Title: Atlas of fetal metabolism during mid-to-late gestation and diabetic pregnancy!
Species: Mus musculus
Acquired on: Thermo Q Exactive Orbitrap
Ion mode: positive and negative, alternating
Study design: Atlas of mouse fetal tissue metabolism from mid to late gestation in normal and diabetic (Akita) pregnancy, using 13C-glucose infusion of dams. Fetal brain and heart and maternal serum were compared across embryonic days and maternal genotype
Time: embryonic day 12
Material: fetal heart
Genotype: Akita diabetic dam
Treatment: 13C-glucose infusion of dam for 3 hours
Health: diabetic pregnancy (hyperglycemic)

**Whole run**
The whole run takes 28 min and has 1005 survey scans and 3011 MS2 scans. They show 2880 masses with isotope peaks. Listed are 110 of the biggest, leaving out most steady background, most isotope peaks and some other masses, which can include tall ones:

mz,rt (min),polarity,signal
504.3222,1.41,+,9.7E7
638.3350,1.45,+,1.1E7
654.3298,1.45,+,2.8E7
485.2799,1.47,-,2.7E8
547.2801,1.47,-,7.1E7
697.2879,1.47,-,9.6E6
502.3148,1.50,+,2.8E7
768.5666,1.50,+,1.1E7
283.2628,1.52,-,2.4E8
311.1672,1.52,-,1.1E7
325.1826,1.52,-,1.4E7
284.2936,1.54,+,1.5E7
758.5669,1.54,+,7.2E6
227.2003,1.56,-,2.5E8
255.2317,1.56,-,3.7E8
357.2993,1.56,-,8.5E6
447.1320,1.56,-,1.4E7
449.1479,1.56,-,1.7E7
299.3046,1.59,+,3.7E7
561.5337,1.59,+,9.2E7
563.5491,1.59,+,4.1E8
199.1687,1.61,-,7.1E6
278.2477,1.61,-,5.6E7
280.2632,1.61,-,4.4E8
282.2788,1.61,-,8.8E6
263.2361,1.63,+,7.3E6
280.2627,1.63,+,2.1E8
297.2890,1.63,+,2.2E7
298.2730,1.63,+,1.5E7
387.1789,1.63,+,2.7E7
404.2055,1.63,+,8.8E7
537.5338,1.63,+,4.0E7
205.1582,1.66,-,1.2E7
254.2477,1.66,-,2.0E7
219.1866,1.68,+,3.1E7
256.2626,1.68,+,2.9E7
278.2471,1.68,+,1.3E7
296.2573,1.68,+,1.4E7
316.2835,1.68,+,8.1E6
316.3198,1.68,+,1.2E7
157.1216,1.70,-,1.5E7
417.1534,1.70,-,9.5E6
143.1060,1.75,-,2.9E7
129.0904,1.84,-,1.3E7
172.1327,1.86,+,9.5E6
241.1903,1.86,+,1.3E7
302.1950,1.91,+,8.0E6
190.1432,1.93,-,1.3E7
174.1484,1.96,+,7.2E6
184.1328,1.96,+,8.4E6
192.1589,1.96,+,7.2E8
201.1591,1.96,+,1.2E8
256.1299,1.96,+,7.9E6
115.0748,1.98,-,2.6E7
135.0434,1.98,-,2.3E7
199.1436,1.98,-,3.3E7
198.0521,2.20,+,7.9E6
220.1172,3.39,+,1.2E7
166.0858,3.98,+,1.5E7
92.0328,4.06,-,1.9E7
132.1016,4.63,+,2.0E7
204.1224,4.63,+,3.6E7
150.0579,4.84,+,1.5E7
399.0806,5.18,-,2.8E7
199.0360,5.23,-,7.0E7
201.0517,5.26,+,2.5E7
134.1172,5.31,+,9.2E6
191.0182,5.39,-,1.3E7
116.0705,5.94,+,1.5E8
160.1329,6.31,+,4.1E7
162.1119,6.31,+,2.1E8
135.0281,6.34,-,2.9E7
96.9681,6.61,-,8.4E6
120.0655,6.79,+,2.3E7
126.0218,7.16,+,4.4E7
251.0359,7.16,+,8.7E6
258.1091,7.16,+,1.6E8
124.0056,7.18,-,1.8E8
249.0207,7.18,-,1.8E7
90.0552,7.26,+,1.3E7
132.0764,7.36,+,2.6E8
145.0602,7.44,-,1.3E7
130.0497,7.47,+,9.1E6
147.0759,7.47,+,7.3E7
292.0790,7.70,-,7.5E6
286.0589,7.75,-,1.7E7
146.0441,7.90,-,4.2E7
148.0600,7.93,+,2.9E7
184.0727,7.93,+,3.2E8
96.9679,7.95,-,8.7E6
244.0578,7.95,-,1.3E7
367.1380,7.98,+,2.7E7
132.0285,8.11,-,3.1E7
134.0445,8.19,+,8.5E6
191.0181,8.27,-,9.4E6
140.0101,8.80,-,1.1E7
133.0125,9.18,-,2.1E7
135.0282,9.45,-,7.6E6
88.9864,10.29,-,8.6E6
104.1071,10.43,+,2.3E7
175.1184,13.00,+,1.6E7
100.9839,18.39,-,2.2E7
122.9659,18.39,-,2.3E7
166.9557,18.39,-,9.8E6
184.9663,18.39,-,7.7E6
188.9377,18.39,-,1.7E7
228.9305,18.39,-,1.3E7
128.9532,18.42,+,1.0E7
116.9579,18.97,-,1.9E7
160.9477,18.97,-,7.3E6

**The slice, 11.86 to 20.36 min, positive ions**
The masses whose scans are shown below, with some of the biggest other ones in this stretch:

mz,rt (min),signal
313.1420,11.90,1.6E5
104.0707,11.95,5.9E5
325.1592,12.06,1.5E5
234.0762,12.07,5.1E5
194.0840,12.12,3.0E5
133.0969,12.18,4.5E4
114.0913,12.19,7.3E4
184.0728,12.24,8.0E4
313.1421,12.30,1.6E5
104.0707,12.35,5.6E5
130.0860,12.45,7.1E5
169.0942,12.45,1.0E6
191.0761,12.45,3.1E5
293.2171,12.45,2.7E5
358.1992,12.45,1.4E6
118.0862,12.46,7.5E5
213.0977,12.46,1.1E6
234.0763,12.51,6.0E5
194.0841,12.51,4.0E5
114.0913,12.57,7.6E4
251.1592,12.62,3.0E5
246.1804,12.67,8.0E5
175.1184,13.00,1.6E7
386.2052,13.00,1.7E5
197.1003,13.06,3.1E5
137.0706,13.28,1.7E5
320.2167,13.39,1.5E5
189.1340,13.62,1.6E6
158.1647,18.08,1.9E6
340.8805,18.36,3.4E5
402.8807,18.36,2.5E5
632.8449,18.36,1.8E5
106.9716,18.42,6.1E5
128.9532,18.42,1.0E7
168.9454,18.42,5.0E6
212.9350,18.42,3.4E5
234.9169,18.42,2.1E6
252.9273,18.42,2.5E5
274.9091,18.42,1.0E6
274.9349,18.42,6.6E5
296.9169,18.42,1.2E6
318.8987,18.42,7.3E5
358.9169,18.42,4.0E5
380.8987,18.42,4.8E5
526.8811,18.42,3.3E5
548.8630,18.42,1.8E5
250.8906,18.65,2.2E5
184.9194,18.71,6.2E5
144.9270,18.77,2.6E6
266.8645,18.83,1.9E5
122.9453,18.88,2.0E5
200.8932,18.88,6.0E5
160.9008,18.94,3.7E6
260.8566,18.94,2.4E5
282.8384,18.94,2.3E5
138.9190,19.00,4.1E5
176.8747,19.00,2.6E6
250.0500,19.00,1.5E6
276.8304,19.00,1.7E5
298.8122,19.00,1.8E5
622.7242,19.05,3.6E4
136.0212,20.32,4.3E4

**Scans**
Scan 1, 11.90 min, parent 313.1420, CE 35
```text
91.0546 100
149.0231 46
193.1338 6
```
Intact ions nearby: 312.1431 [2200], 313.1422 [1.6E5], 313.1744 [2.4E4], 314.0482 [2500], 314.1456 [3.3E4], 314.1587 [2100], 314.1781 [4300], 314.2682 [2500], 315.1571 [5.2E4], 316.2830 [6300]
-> [M+H]+ of C19H20O4; probably Benzyl butyl phthalate, CCCCOC(=O)c1ccccc1C(=O)OCc1ccccc1 or a near isomer. Estimated probability 0.86.
Peak assignments:
m/z 91.0546 C7H7+
m/z 149.0231 C8H5O3+ loss of C11H16O

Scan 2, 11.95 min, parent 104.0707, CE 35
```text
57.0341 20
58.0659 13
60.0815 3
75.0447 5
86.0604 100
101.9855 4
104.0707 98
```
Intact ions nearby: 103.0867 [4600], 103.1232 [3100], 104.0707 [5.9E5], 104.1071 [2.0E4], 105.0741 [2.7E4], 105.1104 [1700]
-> Tentatively 3-aminoisobutanoic acid, CC(CN)C(=O)O (C4H9NO2, [M+H]+). Estimated probability 0.62.
Peak assignments:
m/z 57.0341 C3H5O+ loss of CH5NO
m/z 58.0659 C3H8N+ loss of CH2O2
m/z 75.0447 C3H7O2+ loss of CH3N
m/z 86.0604 C4H8NO+ loss of H2O
m/z 104.0707 precursor
Chance of each structure for C4H9NO2 [M+H]+:
3-aminoisobutanoic acid, CC(CN)C(=O)O 0.62
not listed 0.38

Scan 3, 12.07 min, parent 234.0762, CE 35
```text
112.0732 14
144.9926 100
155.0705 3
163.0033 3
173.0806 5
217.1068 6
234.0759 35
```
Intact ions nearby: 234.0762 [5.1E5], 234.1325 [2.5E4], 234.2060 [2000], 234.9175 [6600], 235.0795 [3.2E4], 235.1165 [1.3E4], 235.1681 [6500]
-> Tentatively C[N+](C)(CCO)CCCS(=O)(=O)[O-] (C7H17NO4S, [M+Na]+). Estimated probability 0.58.
Peak assignments:
m/z 112.0732 C4H11NNaO+ loss of C3H6O3S
m/z 144.9926 C3H6NaO3S+ loss of C4H11NO
m/z 234.0759 precursor
Chance of each structure for C7H17NO4S [M+Na]+:
C[N+](C)(CCO)CCCS(=O)(=O)[O-] 0.58
not listed 0.42

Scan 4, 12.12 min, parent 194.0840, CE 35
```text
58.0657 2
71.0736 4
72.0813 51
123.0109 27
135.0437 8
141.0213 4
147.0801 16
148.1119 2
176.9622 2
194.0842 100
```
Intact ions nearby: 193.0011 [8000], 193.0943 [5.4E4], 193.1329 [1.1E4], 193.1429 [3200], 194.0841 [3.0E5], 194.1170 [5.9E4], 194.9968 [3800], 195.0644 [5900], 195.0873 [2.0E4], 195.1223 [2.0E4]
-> Tentative composition C7H16NO3S+. Estimated probability 0.77.
Peak assignments:
m/z 58.0657 C3H8N+ loss of C4H8O3S
m/z 72.0813 C4H10N+ loss of C3H6O3S
m/z 123.0109 C3H7O3S+ loss of C4H9N
m/z 194.0842 precursor

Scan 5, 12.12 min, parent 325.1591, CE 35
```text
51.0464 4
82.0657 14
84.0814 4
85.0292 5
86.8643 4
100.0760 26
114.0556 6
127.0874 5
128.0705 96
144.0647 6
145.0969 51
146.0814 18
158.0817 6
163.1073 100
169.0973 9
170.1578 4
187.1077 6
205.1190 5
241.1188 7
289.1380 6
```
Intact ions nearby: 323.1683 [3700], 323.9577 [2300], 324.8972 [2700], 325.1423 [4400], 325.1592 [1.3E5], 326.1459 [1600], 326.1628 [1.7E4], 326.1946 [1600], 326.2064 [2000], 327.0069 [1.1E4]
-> [M+H]+ of C12H24N2O8; probably 5-(beta-galactosyloxy)-lysine, NCC(CCC(N)C(=O)O)OC1OC(CO)C(O)C(O)C1O or a near isomer. Estimated probability 0.72. Likely class: Fatty Acyls.
Peak assignments:
m/z 82.0657 C5H8N+
m/z 84.0814 C5H10N+
m/z 85.0292 C4H5O2+
m/z 100.0760 C5H10NO+
m/z 114.0556 C5H8NO2+
m/z 127.0874 C6H11N2O+ loss of C6H14O7
m/z 128.0705 C6H10NO2+ loss of C6H15NO6
m/z 144.0647 C6H10NO3+ loss of C6H15NO5
m/z 145.0969 C6H13N2O2+ loss of C6H12O6
m/z 146.0814 C6H12NO3+ loss of C6H13NO5
m/z 158.0817 C7H12NO3+ loss of C5H13NO5
m/z 163.1073 C6H15N2O3+ loss of C6H10O5
m/z 169.0973 C8H13N2O2+
m/z 187.1077 C8H15N2O3+ loss of C4H10O5
m/z 205.1190 C8H17N2O4+ loss of C4H8O4
m/z 241.1188 C11H17N2O4+

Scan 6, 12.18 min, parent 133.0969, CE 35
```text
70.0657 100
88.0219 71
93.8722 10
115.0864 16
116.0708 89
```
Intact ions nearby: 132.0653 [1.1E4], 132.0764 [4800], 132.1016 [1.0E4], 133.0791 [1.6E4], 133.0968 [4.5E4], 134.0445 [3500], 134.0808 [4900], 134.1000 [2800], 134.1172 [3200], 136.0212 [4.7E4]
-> Likely Ornithine, NCCCC(N)C(=O)O (C5H12N2O2, [M+H]+). Estimated probability 0.80. Likely class: Carboxylic acids and derivatives.
Peak assignments:
m/z 70.0657 C4H8N+ loss of CH5NO2
m/z 115.0864 C5H11N2O+ loss of H2O
m/z 116.0708 C5H10NO2+ loss of NH3
Chance of each structure for C5H12N2O2 [M+H]+:
Ornithine, NCCCC(N)C(=O)O 0.80
not listed 0.20

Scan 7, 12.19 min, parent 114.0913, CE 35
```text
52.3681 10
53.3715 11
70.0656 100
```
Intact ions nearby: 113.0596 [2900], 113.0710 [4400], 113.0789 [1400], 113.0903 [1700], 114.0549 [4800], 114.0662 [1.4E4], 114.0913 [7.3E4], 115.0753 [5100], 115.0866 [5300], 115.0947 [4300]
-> Ion formula C6H12NO+; adduct and structure open. This scan alone may not settle the call. Estimated probability 0.95.
Peak assignments:
m/z 70.0656 C4H8N+ loss of C2H4O
Chance of each structure for C6H11NO [M+H]+:
2,4,5-trimethyl-2,5-dihydro-1,3-oxazole, CC1=NC(C)OC1C 0.21
not listed 0.79

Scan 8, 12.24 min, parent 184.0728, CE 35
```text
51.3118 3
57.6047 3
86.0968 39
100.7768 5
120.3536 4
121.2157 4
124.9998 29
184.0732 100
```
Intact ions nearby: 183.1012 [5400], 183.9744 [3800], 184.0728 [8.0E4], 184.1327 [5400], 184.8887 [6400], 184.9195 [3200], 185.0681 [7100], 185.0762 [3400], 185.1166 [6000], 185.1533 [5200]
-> Ion formula C5H15NO4P+; adduct and structure open. Estimated probability 0.95.
Peak assignments:
m/z 86.0968 C5H12N+ loss of H3PO4
m/z 124.9998 C2H6O4P+ loss of C3H9N
m/z 184.0732 precursor

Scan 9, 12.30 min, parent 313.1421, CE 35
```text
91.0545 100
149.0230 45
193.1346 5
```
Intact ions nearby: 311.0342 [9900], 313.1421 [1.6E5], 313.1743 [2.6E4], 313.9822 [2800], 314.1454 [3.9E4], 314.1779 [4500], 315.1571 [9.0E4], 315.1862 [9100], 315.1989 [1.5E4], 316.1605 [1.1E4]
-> [M+H]+ of C19H20O4; probably Benzyl butyl phthalate, CCCCOC(=O)c1ccccc1C(=O)OCc1ccccc1 or a near isomer. Estimated probability 0.86.
Peak assignments:
m/z 91.0545 C7H7+
m/z 149.0230 C8H5O3+ loss of C11H16O

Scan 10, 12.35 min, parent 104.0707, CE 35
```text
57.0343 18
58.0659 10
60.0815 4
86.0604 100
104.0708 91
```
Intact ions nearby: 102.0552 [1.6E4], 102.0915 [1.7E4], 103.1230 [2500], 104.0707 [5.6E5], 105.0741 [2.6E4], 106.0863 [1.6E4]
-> Tentatively 3-aminoisobutanoic acid, CC(CN)C(=O)O (C4H9NO2, [M+H]+). Estimated probability 0.62.
Peak assignments:
m/z 57.0343 C3H5O+ loss of CH5NO
m/z 58.0659 C3H8N+ loss of CH2O2
m/z 60.0815 C3H10N+ loss of CO2
m/z 86.0604 C4H8NO+ loss of H2O
m/z 104.0708 precursor
Chance of each structure for C4H9NO2 [M+H]+:
3-aminoisobutanoic acid, CC(CN)C(=O)O 0.62
not listed 0.38

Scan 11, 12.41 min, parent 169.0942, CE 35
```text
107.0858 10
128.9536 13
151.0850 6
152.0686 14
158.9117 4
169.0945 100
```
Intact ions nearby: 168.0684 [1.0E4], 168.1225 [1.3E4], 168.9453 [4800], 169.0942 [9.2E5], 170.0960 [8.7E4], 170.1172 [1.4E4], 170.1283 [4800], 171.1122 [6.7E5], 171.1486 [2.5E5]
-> Ion formula C6H14N2NaO2+; adduct and structure open. This scan alone may not settle the call.

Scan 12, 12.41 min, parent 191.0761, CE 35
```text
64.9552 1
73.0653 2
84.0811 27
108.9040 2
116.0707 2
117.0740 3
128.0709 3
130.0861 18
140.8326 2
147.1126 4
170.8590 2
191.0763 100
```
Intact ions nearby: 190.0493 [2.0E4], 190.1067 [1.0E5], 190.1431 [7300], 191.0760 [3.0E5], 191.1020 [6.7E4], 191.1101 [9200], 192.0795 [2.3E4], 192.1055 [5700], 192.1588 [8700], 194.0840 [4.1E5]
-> Comes out with scan 11, and the two masses fit one molecule, C6H14N2O2, as [M+Na]+ there and [M+2Na-H]+ here. From this scan alone: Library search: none. Formula: undetermined. By mass alone: 73.0653 C4H9O+.

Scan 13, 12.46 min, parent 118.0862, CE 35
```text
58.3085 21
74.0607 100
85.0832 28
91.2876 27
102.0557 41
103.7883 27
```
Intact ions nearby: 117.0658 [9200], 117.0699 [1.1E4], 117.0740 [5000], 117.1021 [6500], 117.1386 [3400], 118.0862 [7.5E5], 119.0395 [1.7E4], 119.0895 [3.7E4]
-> Ion formula C5H12NO2+; adduct and structure open. Estimated probability 1.00.
Peak assignments:
m/z 74.0607 C3H8NO+ loss of C2H4O
m/z 102.0557 C4H8NO2+ loss of CH4

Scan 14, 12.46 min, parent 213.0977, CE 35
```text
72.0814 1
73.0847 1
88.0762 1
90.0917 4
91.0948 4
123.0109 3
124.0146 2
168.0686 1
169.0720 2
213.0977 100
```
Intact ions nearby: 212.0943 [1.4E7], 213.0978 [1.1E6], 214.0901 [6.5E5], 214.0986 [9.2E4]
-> Ion formula C7H18NO4S+; adduct and structure open. Estimated probability 0.98. Likely class: Organic sulfonic acids and derivatives. The selected precursor is its M+1 isotope peak.

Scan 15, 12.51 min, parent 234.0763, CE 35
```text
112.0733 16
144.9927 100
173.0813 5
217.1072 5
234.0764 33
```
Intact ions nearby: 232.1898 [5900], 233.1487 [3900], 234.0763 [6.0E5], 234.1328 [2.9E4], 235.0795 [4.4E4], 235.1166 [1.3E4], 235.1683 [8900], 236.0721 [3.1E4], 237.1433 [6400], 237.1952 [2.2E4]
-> Tentatively C[N+](C)(CCO)CCCS(=O)(=O)[O-] (C7H17NO4S, [M+Na]+). Estimated probability 0.59. Likely class: Organic sulfonic acids and derivatives.
Peak assignments:
m/z 112.0733 C4H11NNaO+ loss of C3H6O3S
m/z 144.9927 C3H6NaO3S+ loss of C4H11NO
m/z 234.0764 precursor
Chance of each structure for C7H17NO4S [M+Na]+:
C[N+](C)(CCO)CCCS(=O)(=O)[O-] 0.59
not listed 0.41

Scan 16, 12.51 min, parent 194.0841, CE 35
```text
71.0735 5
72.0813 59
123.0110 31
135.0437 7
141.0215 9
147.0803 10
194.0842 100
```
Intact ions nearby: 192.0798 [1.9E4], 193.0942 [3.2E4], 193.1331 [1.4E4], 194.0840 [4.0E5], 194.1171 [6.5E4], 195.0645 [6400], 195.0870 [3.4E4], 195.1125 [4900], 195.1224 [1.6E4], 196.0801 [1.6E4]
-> Tentative composition C7H16NO3S+. Estimated probability 0.77.
Peak assignments:
m/z 72.0813 C4H10N+ loss of C3H6O3S
m/z 123.0110 C3H7O3S+ loss of C4H9N
m/z 194.0842 precursor

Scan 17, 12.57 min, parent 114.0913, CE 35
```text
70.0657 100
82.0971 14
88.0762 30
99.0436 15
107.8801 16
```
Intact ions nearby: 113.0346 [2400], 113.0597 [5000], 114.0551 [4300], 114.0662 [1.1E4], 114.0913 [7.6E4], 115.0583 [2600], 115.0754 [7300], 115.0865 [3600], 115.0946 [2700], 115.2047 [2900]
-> Tentative composition C6H12NO+. Estimated probability 0.78.
Peak assignments:
m/z 70.0657 C4H8N+ loss of C2H4O
m/z 88.0762 C4H10NO+ loss of C2H2
Chance of each structure for C6H11NO [M+H]+:
2,4,5-trimethyl-2,5-dihydro-1,3-oxazole, CC1=NC(C)OC1C 0.26
not listed 0.74

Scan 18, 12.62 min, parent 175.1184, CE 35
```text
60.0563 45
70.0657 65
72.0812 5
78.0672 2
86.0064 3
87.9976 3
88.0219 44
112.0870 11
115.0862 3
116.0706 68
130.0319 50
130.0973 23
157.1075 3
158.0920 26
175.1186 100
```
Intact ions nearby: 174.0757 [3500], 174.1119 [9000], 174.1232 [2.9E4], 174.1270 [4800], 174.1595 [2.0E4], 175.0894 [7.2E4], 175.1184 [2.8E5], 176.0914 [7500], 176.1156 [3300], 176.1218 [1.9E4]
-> Tentatively Arginine, NC(N)=NCCCC(N)C(=O)O (C6H14N4O2, [M+H]+). Estimated probability 0.69. Likely class: Carboxylic acids and derivatives.
Peak assignments:
m/z 70.0657 C4H8N+ loss of C2H7N3O2
m/z 72.0812 C4H10N+ loss of C2H5N3O2
m/z 112.0870 C5H10N3+ loss of CH5NO2
m/z 115.0862 C5H11N2O+ loss of CH4N2O
m/z 116.0706 C5H10NO2+ loss of CH5N3
m/z 130.0973 C5H12N3O+ loss of CH3NO
m/z 158.0920 C6H12N3O2+ loss of NH3
m/z 175.1186 precursor
Chance of each structure for C6H14N4O2 [M+H]+:
Arginine, NC(N)=NCCCC(N)C(=O)O 0.69
not listed 0.31

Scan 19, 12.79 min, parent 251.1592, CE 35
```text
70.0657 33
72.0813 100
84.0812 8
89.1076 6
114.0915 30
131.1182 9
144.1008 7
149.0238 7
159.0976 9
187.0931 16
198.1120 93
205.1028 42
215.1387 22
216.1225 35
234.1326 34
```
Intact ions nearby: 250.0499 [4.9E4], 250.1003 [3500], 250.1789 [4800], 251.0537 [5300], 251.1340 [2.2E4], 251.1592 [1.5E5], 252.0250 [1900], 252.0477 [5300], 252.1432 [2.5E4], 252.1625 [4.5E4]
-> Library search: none. Formula: undetermined. Precursor loses H2O + NH3 to 216.1225, 2 H2O to 215.1387. By mass alone: 131.1182 C6H15N2O+, 114.0915 C6H12NO+, 89.1076 C4H13N2+, 84.0812 C5H10N+, 72.0813 C4H10N+, 70.0657 C4H8N+. Possible markers: 70.0657 (proline immonium).

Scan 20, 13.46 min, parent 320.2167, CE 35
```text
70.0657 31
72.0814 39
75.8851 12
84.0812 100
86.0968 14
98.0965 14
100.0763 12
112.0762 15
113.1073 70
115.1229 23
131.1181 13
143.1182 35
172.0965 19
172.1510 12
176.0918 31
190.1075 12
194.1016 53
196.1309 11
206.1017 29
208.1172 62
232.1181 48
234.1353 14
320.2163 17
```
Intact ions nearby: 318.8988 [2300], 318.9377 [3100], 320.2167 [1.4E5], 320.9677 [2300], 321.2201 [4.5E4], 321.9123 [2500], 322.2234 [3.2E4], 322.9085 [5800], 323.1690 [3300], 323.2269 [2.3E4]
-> Tentative composition C14H30N3O5+. Estimated probability 0.71.
Peak assignments:
m/z 70.0657 C4H8N+
m/z 72.0814 C4H10N+
m/z 84.0812 C5H10N+
m/z 86.0968 C5H12N+
m/z 98.0965 C6H12N+
m/z 100.0763 C5H10NO+
m/z 112.0762 C6H10NO+
m/z 113.1073 C6H13N2+
m/z 115.1229 C6H15N2+
m/z 131.1181 C6H15N2O+ loss of C8H15NO4
m/z 143.1182 C7H15N2O+ loss of C7H15NO4
m/z 172.0965 C8H14NO3+ loss of C6H16N2O2
m/z 176.0918 C7H14NO4+ loss of C7H16N2O
m/z 190.1075 C8H16NO4+ loss of C6H14N2O
m/z 194.1016 C7H16NO5+ loss of C7H14N2
m/z 206.1017 C8H16NO5+ loss of C6H14N2
m/z 208.1172 C8H18NO5+ loss of C6H12N2
m/z 232.1181 C10H18NO5+ loss of C4H12N2
m/z 234.1353 C13H18N2O2+•
m/z 320.2163 precursor

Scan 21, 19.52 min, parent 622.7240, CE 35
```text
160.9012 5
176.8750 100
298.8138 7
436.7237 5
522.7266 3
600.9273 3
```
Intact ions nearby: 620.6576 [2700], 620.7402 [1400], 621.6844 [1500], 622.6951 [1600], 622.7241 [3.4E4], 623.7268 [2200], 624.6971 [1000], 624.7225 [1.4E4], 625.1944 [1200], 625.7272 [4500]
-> Reads as inorganic or metal-containing ion. Estimated probability 0.80.

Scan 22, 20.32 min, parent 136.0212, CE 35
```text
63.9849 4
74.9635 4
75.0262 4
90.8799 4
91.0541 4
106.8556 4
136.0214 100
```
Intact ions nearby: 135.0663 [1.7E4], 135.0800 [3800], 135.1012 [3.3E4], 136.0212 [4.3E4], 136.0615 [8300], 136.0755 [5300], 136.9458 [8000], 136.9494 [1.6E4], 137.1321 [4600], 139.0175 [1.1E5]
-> Reads as inorganic or metal-containing ion. Estimated probability 0.65.

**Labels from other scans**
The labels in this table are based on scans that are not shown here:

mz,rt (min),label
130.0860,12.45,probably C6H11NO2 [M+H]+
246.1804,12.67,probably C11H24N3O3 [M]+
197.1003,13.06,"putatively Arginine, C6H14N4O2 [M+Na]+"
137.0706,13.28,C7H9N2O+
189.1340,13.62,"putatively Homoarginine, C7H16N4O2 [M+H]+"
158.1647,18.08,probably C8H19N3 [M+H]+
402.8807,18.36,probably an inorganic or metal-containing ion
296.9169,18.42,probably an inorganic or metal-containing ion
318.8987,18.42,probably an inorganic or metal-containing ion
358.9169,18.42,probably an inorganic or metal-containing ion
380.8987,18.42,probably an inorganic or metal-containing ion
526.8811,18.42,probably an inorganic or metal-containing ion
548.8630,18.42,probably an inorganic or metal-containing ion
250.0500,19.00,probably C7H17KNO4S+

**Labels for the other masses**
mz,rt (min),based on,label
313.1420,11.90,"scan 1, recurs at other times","likely Benzyl butyl phthalate or an isomer, C19H20O4 [M+H]+, usually a lab contaminant (perhaps background, or a peak's tail)"
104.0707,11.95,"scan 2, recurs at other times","tentatively 3-aminoisobutanoic acid, C4H9NO2 [M+H]+ (perhaps background, or a peak's tail)"
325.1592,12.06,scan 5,"likely 5-(beta-galactosyloxy)-lysine or an isomer, C12H24N2O8 [M+H]+"
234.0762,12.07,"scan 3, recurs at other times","tentatively C[N+](C)(CCO)CCCS(=O)(=O)[O-], C7H17NO4S [M+Na]+, usually a lab contaminant (perhaps background, or a peak's tail)"
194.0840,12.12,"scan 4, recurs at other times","tentatively C7H16NO3S+ (perhaps background, or a peak's tail)"
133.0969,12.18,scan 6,"likely Ornithine, C5H12N2O2 [M+H]+"
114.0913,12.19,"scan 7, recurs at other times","probably C6H12NO+ (perhaps background, or a peak's tail)"
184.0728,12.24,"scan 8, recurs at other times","C5H15NO4P+ (perhaps background, or a peak's tail)"
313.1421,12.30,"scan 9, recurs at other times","likely Benzyl butyl phthalate or an isomer, C19H20O4 [M+H]+, usually a lab contaminant (perhaps background, or a peak's tail)"
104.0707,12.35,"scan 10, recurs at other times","tentatively 3-aminoisobutanoic acid, C4H9NO2 [M+H]+ (perhaps background, or a peak's tail)"
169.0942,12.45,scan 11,"probably C6H14N2NaO2+, which with 191.0761 and 293.2171 fits [M+Na]+ of C6H14N2O2"
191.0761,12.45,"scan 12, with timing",probably [M+2Na-H]+ of the molecule that gives 169.0942 (C6H14N2O2)
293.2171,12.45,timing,probably [2M+H]+ of the molecule that gives 169.0942 (C6H14N2O2)
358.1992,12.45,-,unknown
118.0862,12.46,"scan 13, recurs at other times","C5H12NO2+ (perhaps background, or a peak's tail)"
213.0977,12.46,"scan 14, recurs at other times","perhaps an isotope peak of C7H18NO4S+ (perhaps background, or a peak's tail)"
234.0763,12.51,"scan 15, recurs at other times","tentatively C[N+](C)(CCO)CCCS(=O)(=O)[O-], C7H17NO4S [M+Na]+, usually a lab contaminant (perhaps background, or a peak's tail)"
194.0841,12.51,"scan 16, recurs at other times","tentatively C7H16NO3S+ (perhaps background, or a peak's tail)"
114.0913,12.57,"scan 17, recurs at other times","tentatively C6H12NO+ (perhaps background, or a peak's tail)"
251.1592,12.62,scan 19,unknown
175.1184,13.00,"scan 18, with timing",probably [M+H]+ of the molecule that gives 197.1003 (putatively Arginine)
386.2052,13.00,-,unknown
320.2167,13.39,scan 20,tentatively C14H30N3O5+
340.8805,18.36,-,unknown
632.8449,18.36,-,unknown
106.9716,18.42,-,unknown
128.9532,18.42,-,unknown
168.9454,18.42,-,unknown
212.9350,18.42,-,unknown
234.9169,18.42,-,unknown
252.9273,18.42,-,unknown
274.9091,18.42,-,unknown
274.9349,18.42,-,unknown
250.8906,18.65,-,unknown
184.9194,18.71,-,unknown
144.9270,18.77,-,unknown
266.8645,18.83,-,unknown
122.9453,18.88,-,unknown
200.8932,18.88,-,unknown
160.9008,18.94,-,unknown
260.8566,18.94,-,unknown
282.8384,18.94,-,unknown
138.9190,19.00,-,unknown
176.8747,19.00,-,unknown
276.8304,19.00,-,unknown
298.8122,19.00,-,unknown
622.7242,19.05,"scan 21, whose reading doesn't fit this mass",unknown
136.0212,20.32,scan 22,probably an inorganic or metal-containing ion

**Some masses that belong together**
- At 12.45 min, 3 masses probably come from one molecule, C6H14N2O2: 169.0942 [M+Na]+, 191.0761 [M+2Na-H]+ and 293.2171 [2M+H]+.
- At 13.06 min, 2 masses probably come from one molecule, putatively Arginine (C6H14N4O2): 197.1003 [M+Na]+ and 175.1184 [M+H]+.